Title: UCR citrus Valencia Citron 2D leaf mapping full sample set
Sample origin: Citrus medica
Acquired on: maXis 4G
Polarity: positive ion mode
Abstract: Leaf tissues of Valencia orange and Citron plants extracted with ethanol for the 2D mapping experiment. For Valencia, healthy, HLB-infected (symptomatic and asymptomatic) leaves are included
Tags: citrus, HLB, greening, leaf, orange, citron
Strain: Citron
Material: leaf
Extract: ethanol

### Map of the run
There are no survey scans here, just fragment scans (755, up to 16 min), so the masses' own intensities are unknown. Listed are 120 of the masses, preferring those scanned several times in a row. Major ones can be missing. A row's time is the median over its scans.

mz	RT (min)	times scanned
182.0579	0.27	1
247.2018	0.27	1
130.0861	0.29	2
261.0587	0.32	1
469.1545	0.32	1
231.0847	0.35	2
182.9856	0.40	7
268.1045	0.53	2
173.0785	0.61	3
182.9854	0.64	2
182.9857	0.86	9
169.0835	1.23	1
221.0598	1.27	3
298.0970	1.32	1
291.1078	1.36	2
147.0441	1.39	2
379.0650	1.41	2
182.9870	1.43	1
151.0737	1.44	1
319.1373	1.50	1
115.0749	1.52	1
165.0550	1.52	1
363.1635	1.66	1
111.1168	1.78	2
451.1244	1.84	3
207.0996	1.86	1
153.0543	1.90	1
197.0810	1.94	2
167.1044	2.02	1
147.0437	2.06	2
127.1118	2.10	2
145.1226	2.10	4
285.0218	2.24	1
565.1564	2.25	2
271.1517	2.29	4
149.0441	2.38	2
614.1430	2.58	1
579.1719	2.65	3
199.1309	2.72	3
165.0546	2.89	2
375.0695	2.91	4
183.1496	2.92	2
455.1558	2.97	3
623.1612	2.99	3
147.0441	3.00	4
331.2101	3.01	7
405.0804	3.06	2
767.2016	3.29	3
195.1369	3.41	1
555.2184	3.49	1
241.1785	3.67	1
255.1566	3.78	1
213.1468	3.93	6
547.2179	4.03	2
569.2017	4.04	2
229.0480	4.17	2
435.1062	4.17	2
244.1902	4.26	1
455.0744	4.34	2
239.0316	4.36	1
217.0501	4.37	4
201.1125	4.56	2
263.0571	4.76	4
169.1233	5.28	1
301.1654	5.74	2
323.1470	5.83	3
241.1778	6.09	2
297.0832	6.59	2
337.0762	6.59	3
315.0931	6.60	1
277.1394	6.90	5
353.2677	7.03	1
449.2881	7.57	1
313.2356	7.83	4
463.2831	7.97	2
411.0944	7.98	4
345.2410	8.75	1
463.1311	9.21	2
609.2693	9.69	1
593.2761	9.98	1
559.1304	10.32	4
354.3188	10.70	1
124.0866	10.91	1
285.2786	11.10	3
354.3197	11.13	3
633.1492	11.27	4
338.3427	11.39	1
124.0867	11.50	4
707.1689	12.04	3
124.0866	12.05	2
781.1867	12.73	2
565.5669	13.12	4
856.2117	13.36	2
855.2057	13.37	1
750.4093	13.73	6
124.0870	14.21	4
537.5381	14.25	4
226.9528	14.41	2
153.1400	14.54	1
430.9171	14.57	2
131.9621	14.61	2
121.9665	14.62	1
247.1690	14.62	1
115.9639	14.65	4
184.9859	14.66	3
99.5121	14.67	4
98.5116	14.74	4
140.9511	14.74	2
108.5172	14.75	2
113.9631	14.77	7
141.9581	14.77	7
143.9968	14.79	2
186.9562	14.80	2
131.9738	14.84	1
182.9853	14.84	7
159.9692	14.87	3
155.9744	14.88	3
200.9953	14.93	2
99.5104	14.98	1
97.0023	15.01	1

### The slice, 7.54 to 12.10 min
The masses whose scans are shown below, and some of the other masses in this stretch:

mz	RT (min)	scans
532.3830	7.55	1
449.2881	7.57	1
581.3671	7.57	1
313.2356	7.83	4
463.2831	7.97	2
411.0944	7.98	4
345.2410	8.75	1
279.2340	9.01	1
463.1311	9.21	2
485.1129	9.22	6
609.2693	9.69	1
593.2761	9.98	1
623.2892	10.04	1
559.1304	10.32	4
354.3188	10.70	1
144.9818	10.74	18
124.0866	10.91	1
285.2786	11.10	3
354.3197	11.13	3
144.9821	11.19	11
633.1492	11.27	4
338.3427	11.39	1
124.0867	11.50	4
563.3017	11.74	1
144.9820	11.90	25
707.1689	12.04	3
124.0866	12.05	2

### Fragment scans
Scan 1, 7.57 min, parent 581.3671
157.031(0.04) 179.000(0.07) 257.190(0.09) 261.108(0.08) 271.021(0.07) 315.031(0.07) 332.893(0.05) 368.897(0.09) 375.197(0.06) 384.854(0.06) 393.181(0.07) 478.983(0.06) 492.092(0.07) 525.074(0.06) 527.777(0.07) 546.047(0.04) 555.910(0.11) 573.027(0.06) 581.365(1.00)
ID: Tentative composition C30H54NaO9+. Another ion of the same compound would help confirm this.

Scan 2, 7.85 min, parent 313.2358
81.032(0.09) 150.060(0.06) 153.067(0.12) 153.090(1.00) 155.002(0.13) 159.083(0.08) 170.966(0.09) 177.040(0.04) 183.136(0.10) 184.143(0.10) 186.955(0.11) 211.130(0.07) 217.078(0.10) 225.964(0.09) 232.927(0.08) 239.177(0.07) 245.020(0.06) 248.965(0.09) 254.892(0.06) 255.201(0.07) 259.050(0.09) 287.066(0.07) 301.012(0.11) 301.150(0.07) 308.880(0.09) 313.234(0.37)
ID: Tentative composition C18H33O4+. This scan alone may not settle the call.
Fragment ions:
- m/z 153.090 C9H13O2+
- m/z 313.234 precursor

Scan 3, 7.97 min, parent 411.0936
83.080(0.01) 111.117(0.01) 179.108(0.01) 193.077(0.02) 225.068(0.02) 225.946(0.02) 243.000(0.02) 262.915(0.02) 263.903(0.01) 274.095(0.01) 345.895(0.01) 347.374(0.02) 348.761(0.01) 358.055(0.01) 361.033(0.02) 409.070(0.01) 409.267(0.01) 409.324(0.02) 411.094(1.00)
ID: Tentative composition C22H16N2NaO5+. This scan alone may not settle the call.

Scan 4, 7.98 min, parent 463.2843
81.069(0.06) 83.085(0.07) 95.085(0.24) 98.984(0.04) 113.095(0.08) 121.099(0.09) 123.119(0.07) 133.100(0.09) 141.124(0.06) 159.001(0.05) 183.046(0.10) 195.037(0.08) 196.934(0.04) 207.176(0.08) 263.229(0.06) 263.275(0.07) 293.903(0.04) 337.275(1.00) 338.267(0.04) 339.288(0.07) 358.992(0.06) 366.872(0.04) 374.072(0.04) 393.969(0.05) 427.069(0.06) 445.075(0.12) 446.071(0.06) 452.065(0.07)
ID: [M+H]+ of C23H43O7P; probably CCCCCC=CCC=CCCCCCCCC(=O)OCC(O)COP(=O)(O)OCC or a near isomer.
Fragment ions:
- m/z 81.069 C6H9+
- m/z 83.085 C6H11+
- m/z 95.085 C7H11+
- m/z 98.984 H4O4P+
- m/z 113.095 C7H13O+
- m/z 133.100 C10H13+
- m/z 337.275 C21H37O3+
- m/z 339.288 C21H39O3+

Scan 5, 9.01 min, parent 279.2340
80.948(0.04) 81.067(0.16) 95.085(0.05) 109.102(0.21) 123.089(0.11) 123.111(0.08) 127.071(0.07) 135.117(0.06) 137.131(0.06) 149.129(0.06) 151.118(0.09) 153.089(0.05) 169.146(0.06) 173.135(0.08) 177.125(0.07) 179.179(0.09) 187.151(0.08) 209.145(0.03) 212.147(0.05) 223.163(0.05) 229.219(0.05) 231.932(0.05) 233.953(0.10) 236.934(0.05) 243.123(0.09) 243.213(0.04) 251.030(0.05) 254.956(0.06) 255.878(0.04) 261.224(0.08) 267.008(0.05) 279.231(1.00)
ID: Tentative composition C18H31O2+.

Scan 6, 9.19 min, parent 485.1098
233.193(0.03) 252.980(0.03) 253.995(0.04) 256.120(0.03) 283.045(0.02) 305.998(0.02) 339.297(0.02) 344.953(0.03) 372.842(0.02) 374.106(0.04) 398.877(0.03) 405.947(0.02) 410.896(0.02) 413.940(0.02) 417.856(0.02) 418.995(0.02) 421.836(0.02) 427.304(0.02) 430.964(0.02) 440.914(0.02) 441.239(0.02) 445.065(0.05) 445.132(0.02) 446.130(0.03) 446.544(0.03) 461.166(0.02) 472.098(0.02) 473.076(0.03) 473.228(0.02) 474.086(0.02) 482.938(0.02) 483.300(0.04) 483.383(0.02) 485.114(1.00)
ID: Ion formula C23H21F3N2NaO3S+; adduct and structure open. Another ion of the same compound would help confirm this.

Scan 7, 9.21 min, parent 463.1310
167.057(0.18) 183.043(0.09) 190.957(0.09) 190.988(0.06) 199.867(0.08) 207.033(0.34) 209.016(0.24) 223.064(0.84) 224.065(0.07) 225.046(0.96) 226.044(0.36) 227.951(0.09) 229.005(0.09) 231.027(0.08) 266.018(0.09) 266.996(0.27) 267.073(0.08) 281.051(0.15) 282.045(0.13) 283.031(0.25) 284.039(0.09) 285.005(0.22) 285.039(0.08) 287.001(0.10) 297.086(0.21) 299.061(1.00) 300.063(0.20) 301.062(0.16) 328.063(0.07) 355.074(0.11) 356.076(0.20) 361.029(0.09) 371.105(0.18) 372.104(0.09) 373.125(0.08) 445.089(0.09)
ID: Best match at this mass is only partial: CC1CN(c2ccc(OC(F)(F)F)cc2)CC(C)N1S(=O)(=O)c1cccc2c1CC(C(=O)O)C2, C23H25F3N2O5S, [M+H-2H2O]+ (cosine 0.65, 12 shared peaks). No formula scored well.

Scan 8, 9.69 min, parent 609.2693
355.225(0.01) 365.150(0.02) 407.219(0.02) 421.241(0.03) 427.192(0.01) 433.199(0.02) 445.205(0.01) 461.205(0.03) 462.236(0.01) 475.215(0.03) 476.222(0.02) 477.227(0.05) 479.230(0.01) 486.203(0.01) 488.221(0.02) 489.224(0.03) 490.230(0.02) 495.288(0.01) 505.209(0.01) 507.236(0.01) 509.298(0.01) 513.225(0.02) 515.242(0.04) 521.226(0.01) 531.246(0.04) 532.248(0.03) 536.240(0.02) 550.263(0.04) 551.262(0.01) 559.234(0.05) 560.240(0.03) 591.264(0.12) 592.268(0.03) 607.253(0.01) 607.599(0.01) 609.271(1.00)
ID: Tentative composition C35H37N4O6+.
Fragment ions:
- m/z 355.225 C23H31O3+
- m/z 445.205 C22H29N4O6+
- m/z 461.205 C27H29N2O5+
- m/z 462.236 C27H32N3O4+
- m/z 475.215 C30H27N4O2+
- m/z 476.222 C32H30NO3+
- m/z 477.227 C30H29N4O2+
- m/z 488.221 C33H30NO3+
- m/z 490.230 C28H32N3O5+
- m/z 507.236 C31H31N4O3+
- m/z 531.246 C31H35N2O6+
- m/z 536.240 C34H34NO5+
- m/z 551.262 C33H35N4O4+
- m/z 559.234 C34H31N4O4+
- m/z 609.271 precursor

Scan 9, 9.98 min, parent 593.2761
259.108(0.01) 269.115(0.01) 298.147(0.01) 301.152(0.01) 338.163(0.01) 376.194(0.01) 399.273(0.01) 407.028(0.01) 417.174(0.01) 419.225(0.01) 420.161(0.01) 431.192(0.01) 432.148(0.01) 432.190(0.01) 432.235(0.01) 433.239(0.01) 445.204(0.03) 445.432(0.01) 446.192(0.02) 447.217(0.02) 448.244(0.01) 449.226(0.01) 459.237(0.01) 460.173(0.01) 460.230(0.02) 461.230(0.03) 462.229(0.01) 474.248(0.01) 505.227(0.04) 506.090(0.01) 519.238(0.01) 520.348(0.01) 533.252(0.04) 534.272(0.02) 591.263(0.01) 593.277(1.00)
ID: Tentative composition C35H37N4O5+.
Fragment ions:
- m/z 259.108 C14H15N2O3+
- m/z 301.152 C17H21N2O3+
- m/z 338.163 C23H20N3+
- m/z 420.161 C28H22NO3+
- m/z 431.192 C26H27N2O4+
- m/z 432.190 C25H26N3O4+
- m/z 445.204 C29H25N4O+
- m/z 447.217 C29H27N4O+
- m/z 459.237 C27H31N4O3+
- m/z 519.238 C32H31N4O3+
- m/z 533.252 C33H33N4O3+
- m/z 534.272 C34H36N3O3+
- m/z 593.277 precursor

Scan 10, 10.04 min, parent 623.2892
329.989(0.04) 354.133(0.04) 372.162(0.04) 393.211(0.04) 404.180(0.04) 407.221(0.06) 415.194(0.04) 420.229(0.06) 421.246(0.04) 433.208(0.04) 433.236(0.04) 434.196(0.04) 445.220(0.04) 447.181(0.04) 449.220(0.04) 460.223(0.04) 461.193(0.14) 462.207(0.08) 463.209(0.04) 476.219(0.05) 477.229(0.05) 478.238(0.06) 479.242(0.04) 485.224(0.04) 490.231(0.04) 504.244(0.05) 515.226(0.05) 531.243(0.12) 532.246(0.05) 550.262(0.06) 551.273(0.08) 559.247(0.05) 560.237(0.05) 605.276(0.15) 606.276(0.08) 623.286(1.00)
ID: Tentative composition C36H39N4O6+. This scan alone may not settle the call.
Candidates for C36H38N4O6 [M+H]+, with the chance of each:
- COC(=O)CCC1=C(C)c2cc3[nH]c(cc4[nH]c(cc5nc(cc1n2)C(CCC(=O)OC)=C5C)c(C1CO1)c4C)c(C1CO1)c3C: 9%
- COC(=O)CCc1c(C)c2cc3nc(cc4nc(cc5[nH]c(cc1[nH]2)c(CCC(=O)OC)c5C)C(CC=O)=C4C)C(CC=O)=C3C: 8%
- not listed: 83%
Fragment ions:
- m/z 354.133 C20H20NO5+
- m/z 393.211 C19H29N4O5+
- m/z 404.180 C20H26N3O6+
- m/z 415.194 C21H27N4O5+
- m/z 434.196 C26H28NO5+
- m/z 445.220 C26H29N4O3+
- m/z 477.229 C30H29N4O2+
- m/z 478.238 C32H32NO3+
- m/z 485.224 C33H29N2O2+
- m/z 490.231 C28H32N3O5+
- m/z 504.244 C29H34N3O5+
- m/z 515.226 C29H31N4O5+
- m/z 605.276 C36H37N4O5+
- m/z 623.286 precursor

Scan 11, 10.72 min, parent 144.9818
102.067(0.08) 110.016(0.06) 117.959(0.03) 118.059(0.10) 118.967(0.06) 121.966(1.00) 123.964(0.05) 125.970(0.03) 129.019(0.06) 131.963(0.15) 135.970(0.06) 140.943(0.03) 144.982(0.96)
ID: Tentative composition C5H2N2NaS+. This scan alone may not settle the call. Much of the strong signal is not assigned to this ion.

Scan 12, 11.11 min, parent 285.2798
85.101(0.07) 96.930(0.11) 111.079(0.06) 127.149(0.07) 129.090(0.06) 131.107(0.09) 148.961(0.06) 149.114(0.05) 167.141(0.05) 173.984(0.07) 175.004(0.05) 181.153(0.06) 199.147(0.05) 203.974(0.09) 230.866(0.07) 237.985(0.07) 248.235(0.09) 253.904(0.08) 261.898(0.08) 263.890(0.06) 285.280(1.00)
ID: Ion formula C18H37O2+; adduct and structure open. This scan alone may not settle the call.

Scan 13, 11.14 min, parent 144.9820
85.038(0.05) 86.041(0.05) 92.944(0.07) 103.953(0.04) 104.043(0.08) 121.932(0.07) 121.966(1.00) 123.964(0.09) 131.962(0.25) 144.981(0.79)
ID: Likely inorganic or metal-containing ion.

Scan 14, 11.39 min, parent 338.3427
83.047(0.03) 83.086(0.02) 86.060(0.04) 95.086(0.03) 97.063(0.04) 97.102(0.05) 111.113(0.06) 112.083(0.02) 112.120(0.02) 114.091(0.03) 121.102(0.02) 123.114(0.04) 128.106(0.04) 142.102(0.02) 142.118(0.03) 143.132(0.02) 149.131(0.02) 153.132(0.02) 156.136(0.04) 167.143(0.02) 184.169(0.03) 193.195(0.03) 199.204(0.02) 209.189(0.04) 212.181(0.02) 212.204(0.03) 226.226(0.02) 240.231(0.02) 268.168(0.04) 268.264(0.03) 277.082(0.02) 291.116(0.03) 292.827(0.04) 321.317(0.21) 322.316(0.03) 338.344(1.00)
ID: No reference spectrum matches. No formula scored well.

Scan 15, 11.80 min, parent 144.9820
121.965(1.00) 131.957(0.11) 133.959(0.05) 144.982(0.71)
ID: Likely inorganic or metal-containing ion.

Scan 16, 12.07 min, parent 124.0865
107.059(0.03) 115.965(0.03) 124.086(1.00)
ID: C6H10N3+; most likely C6H9N3 as [M+H]+. No structure assigned.
Candidates for C6H9N3 [M+H]+, with the chance of each:
- 2-amino-4,6-dimethylpyrimidine, Cc1cc(C)nc(N)n1: 13%
- benzene-1,3,5-triamine, Nc1cc(N)cc(N)c1: 4%
- 2,5-dimethylpyrimidin-4-amine, Cc1ncc(C)c(N)n1: 4%
- not listed: 79%
Fragment ions:
- m/z 107.059 C6H7N2+
- m/z 124.086 precursor

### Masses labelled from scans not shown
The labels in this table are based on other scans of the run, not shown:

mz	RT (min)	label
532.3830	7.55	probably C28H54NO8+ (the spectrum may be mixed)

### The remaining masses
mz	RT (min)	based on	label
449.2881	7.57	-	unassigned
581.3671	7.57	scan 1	tentatively C30H54NaO9+
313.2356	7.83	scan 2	tentatively C18H33O4+
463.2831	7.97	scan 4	likely CCCCCC=CCC=CCCCCCCCC(=O)OCC(O)COP(=O)(O)OCC or an isomer, C23H43O7P [M+H]+
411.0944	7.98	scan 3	tentatively C22H16N2NaO5+
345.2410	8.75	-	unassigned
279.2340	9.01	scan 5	tentatively C18H31O2+
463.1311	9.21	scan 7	unassigned
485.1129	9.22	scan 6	probably C23H21F3N2NaO3S+
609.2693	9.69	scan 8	tentatively C35H37N4O6+
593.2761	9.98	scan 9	tentatively C35H37N4O5+
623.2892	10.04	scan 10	tentatively C36H39N4O6+
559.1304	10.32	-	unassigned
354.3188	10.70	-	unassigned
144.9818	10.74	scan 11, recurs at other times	tentatively C5H2N2NaS+ (the spectrum may be mixed) (perhaps background, or a peak's tail)
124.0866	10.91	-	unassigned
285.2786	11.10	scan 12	probably C18H37O2+
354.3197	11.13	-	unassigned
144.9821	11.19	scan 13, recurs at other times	probably an inorganic or metal-containing ion (perhaps background, or a peak's tail)
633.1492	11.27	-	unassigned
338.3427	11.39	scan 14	unassigned
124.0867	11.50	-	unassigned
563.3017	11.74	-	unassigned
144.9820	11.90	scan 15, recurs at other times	probably an inorganic or metal-containing ion (perhaps background, or a peak's tail)
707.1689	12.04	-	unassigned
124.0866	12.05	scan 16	probably C6H9N3 [M+H]+